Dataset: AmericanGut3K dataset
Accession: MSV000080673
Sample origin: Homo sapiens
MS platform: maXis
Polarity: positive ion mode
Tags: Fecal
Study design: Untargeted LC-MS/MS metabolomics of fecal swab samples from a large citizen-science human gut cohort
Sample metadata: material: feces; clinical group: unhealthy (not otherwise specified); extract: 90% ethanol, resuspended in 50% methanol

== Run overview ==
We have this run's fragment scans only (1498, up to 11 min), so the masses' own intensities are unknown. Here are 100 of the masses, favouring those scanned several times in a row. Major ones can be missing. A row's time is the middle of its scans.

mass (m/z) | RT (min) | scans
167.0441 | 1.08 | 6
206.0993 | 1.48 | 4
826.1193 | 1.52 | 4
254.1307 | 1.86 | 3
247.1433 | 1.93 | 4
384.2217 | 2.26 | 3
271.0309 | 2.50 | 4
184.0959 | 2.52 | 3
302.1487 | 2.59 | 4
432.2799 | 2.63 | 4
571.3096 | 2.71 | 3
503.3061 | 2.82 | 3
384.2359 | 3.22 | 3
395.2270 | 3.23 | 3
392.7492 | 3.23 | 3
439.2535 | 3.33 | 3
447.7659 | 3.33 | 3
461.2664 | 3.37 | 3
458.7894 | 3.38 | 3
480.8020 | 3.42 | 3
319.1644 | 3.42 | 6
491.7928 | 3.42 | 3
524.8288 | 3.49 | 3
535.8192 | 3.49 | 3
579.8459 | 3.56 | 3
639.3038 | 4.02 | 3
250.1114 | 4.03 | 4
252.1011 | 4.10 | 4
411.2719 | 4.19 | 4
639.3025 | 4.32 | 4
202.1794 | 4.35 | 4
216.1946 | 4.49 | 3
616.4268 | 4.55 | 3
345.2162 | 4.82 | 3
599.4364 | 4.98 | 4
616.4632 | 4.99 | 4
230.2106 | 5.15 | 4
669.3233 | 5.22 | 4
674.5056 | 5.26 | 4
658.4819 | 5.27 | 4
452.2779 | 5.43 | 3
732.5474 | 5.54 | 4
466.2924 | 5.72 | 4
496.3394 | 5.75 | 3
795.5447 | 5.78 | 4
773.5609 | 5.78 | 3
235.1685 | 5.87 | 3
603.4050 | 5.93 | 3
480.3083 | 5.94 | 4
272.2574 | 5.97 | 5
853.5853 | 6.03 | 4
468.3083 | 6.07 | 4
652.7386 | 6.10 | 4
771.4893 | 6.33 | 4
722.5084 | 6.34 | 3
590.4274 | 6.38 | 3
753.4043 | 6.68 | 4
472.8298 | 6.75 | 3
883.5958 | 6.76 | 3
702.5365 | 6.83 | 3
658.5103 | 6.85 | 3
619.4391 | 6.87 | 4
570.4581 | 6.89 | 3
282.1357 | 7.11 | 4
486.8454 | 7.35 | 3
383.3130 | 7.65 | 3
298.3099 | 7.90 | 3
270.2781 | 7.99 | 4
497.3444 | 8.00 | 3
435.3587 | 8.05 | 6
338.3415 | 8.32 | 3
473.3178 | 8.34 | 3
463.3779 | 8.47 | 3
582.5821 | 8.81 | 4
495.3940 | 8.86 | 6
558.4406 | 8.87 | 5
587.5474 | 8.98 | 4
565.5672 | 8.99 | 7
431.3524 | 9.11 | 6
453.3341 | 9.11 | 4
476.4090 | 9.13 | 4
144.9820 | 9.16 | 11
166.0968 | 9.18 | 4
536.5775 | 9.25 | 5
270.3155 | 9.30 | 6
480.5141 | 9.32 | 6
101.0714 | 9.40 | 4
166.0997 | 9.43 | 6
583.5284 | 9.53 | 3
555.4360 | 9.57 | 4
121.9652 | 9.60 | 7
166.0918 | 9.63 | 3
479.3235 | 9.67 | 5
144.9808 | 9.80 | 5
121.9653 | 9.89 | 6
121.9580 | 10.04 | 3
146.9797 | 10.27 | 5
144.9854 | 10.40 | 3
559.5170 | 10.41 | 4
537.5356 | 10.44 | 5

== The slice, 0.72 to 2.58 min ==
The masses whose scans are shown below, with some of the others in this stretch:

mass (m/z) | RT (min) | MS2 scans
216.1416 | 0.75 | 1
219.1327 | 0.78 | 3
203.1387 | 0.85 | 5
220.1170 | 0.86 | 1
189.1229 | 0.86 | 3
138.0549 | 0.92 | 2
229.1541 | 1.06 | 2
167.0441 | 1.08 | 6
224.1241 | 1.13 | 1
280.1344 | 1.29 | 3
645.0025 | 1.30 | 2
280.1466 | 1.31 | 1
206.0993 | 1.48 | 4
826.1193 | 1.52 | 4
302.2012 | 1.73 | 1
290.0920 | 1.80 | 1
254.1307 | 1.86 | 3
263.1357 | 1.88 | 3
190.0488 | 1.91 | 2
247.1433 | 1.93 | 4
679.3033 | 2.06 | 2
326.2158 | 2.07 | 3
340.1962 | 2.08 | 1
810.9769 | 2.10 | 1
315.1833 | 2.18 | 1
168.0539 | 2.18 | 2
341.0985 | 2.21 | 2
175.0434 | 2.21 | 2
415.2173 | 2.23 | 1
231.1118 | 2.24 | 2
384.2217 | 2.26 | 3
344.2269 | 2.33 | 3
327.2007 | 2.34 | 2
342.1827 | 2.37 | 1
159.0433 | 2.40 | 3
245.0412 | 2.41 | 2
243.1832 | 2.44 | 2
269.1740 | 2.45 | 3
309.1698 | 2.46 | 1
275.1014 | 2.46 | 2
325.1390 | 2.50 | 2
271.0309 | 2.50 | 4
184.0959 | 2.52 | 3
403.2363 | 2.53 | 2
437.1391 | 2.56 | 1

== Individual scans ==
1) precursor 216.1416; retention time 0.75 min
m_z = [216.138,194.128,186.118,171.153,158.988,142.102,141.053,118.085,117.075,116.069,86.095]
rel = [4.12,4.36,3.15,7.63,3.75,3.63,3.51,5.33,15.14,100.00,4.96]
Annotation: Likely formula C10H18N2O3 ([M+H]+, ion C10H19N2O3+). Likely class: Carboxylic acids and derivatives. The selected precursor is its M+1 isotope peak.

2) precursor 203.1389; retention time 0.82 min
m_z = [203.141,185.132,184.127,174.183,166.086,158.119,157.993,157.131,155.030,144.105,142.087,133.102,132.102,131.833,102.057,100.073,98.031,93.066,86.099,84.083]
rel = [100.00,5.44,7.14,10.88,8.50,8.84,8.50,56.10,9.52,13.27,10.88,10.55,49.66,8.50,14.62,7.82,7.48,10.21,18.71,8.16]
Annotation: By mass alone: 142.087 C7H12NO2+, 132.102 C6H14NO2+.

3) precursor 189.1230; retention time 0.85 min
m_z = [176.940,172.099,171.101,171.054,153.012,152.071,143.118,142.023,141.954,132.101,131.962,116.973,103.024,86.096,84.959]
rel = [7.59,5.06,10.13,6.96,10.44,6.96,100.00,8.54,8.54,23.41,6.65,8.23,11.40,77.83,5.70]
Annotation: Precursor loses CH2O2 to 143.118. Likely Gly-Leu, CC(C)CC(NC(=O)CN)C(=O)O or a close isomer (C8H16N2O3, [M+H]+). Likely class: Carboxylic acids and derivatives. This scan alone may not settle the call.

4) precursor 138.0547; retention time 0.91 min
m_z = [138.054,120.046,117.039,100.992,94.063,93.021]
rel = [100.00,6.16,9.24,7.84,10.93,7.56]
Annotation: Composition C7H8NO2+; not identified further.

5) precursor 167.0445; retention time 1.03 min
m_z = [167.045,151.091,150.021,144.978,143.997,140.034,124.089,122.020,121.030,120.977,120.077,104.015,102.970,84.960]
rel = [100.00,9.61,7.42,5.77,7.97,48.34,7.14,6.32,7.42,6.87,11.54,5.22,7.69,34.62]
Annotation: Precursor loses HCN to 140.034. Composition C7H7N2O3+; not identified further. This scan alone may not settle the call.

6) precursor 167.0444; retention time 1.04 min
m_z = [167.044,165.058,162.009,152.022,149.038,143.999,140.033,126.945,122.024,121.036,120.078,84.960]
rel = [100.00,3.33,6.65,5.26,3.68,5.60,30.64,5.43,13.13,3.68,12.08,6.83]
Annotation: Precursor loses HCN to 140.033. Ion formula probably C7H7N2O3+. This scan alone may not settle the call.

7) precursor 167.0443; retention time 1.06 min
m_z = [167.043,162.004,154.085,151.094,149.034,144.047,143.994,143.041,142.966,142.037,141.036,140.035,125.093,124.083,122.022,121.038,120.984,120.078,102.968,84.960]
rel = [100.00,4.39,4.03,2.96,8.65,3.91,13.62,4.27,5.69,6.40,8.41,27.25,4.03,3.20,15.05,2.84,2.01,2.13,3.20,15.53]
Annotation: Precursor loses H2O to 149.034, CH3NO to 122.022, CH2O2 to 121.038. By mass alone: 140.035 C6H6NO3+.

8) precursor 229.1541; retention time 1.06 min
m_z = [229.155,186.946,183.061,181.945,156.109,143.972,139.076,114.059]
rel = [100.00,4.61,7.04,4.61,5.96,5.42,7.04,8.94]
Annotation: Ion formula probably C11H21N2O3+. This scan alone may not settle the call.

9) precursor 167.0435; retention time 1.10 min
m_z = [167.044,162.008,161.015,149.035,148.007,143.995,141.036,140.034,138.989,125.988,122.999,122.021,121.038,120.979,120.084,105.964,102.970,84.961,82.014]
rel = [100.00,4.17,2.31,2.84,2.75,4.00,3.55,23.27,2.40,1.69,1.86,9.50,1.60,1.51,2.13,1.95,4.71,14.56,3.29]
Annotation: Precursor loses CH3NO to 122.021. By mass alone: 140.034 C6H6NO3+.

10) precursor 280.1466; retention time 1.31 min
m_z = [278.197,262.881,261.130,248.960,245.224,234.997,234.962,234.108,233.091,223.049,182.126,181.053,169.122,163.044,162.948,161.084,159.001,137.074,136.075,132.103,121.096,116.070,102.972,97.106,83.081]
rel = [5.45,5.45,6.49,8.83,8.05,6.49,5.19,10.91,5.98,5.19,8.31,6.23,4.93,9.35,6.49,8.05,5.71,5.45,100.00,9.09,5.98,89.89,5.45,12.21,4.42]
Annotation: By mass alone: 121.096 C4H13N2O2+.

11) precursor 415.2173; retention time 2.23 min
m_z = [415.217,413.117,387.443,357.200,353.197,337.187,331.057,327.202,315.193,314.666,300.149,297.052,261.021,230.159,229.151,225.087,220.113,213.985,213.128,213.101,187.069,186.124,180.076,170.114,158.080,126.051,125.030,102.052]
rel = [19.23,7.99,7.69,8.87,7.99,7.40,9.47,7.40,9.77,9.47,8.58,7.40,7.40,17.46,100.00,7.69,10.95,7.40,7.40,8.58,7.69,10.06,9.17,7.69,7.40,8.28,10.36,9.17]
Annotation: No confident match or formula.

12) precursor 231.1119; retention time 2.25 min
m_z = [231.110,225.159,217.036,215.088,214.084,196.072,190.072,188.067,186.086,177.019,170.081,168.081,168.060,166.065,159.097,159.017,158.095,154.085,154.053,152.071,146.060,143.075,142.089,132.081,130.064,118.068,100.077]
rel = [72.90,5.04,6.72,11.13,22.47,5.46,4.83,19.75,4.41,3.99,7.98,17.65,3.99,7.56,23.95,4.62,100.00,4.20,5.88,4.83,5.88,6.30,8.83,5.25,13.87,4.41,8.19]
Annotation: Precursor loses NH3 to 214.084. Ranked ion formulas (unconfirmed): C13H15N2O2+ 0.91. If right, neutral C13H14N2O2, [M+H]+. Assuming C13H15N2O2+: fragment formulas: 168.081 C12H10N+, 166.065 C12H8N+, 158.095 C11H12N+. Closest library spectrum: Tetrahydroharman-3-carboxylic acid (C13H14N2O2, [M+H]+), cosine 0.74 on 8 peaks; too weak to name it.

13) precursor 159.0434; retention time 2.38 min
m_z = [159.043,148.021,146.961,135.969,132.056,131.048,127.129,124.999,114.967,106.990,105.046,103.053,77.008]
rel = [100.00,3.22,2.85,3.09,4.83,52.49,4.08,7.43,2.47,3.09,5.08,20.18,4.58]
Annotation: Precursor loses CO to 131.048. Composition C10H7O2+; not identified further. This scan alone may not settle the call.

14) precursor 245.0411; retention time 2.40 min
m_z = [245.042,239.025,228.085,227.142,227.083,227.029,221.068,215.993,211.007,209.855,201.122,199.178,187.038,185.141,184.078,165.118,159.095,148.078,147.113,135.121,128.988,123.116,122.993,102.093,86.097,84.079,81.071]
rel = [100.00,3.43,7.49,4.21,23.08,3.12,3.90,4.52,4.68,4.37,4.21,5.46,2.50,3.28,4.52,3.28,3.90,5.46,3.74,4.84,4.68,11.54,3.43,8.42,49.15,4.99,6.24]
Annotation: No confident match or formula.

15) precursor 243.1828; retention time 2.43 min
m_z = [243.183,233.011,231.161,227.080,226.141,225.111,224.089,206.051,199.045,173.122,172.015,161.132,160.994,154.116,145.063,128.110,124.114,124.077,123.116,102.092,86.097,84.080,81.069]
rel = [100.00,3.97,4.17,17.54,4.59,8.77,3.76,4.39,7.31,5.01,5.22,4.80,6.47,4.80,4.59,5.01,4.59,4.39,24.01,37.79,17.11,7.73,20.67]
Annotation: By mass alone: 123.116 C9H15+, 102.092 C5H12NO+, 86.097 C5H12N+, 84.080 C5H10N+, 81.069 C6H9+.

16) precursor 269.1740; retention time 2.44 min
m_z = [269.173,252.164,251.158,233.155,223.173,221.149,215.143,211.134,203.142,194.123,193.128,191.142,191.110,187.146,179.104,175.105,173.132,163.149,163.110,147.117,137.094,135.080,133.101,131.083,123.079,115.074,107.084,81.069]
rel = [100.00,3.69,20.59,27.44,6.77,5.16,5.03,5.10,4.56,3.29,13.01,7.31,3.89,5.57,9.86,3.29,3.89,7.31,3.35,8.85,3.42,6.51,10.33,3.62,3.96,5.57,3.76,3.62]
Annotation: Composition C15H25O4+; not identified further. This scan alone may not settle the call.

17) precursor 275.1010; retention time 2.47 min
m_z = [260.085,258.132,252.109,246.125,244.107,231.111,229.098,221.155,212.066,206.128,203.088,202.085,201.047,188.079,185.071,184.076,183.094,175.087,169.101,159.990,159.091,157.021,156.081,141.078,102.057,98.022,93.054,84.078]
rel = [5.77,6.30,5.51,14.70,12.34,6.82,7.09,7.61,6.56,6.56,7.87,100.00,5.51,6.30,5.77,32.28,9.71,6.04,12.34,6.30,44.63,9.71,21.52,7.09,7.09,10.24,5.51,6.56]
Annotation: Ranked ion formulas (unconfirmed): C14H15N2O4+ 0.51. If right, neutral C14H14N2O4, [M+H]+. Assuming C14H15N2O4+: peaks explained: 202.085 C12H12NO2+, 184.076 C12H10NO+, 159.091 C10H11N2+.

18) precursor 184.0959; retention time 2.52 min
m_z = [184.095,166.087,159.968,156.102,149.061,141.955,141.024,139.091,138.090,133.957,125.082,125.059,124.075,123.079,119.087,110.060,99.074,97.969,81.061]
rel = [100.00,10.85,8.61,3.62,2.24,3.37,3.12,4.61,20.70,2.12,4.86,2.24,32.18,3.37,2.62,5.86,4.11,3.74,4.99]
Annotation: Precursor loses CH2O2 to 138.090, C2H4O2 to 124.075. Likely formula C9H13NO3 ([M+H]+, ion C9H14NO3+).

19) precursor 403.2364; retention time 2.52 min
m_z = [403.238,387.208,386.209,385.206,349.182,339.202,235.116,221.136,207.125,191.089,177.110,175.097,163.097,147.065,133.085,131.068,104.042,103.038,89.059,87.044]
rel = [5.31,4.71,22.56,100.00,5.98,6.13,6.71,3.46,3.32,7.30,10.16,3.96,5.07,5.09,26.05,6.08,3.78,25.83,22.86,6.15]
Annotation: Likely magnesium adduct ion: MgC14H36N4O6Na+.

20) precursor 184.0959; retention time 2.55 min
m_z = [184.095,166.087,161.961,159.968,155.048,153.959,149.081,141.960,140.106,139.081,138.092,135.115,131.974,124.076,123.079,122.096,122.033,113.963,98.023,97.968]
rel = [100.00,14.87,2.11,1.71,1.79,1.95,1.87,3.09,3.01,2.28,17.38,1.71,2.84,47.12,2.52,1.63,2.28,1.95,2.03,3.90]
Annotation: Likely formula C9H13NO3 ([M+H]+, ion C9H14NO3+). This scan alone may not settle the call.
Structure candidates for C9H13NO3 [M+H]+, most likely first:
CC1(C)OC(=O)C2C(=O)NCCC21, p=6%
O=C(O)CC12CCCN1C(=O)CC2 (in silico), p=4%
not listed, p=90%

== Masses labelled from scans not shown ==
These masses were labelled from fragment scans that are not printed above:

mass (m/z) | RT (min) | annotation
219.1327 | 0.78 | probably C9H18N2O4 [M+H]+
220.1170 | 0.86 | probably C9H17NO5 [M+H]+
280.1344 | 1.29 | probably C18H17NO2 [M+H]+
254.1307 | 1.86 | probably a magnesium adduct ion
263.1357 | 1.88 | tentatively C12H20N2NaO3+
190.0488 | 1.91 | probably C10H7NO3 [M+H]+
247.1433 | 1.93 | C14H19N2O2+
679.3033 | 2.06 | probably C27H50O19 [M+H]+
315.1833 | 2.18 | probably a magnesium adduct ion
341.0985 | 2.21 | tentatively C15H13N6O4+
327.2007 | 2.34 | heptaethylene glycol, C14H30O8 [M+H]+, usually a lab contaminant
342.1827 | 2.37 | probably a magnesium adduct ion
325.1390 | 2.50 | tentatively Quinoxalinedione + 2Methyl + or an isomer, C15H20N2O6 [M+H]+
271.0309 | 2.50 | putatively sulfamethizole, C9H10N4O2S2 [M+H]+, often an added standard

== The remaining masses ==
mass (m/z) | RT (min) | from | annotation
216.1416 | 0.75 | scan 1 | perhaps an isotope peak of C10H19N2O3+
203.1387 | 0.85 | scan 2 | unknown
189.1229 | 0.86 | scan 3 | likely Gly-Leu or an isomer, C8H16N2O3 [M+H]+
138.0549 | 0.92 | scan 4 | probably C7H8NO2+
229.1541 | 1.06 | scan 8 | tentatively C11H21N2O3+
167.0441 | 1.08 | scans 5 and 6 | probably C7H7N2O3+
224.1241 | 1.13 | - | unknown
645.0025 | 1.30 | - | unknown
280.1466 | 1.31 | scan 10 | unknown
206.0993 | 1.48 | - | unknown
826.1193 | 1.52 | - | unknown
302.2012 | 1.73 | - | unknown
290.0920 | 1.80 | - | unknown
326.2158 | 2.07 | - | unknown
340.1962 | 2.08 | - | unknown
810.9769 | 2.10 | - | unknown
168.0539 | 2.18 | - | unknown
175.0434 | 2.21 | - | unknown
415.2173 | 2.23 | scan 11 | unknown
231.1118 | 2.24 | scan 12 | unknown
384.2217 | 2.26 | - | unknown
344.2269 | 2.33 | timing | probably [M+NH4]+ of the molecule that gives 327.2007 (heptaethylene glycol), usually a lab contaminant
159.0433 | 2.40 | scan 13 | probably C10H7O2+
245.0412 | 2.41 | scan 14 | unknown
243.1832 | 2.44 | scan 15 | unknown
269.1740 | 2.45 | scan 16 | probably C15H25O4+
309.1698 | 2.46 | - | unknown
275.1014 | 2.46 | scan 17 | unknown
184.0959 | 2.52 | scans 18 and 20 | probably C9H13NO3 [M+H]+
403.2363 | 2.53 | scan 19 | probably a magnesium adduct ion
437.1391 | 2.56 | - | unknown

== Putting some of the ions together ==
- At 2.34 min, 2 masses probably come from one molecule, heptaethylene glycol (C14H30O8), usually a lab contaminant: 327.2007 [M+H]+ and 344.2269 [M+NH4]+.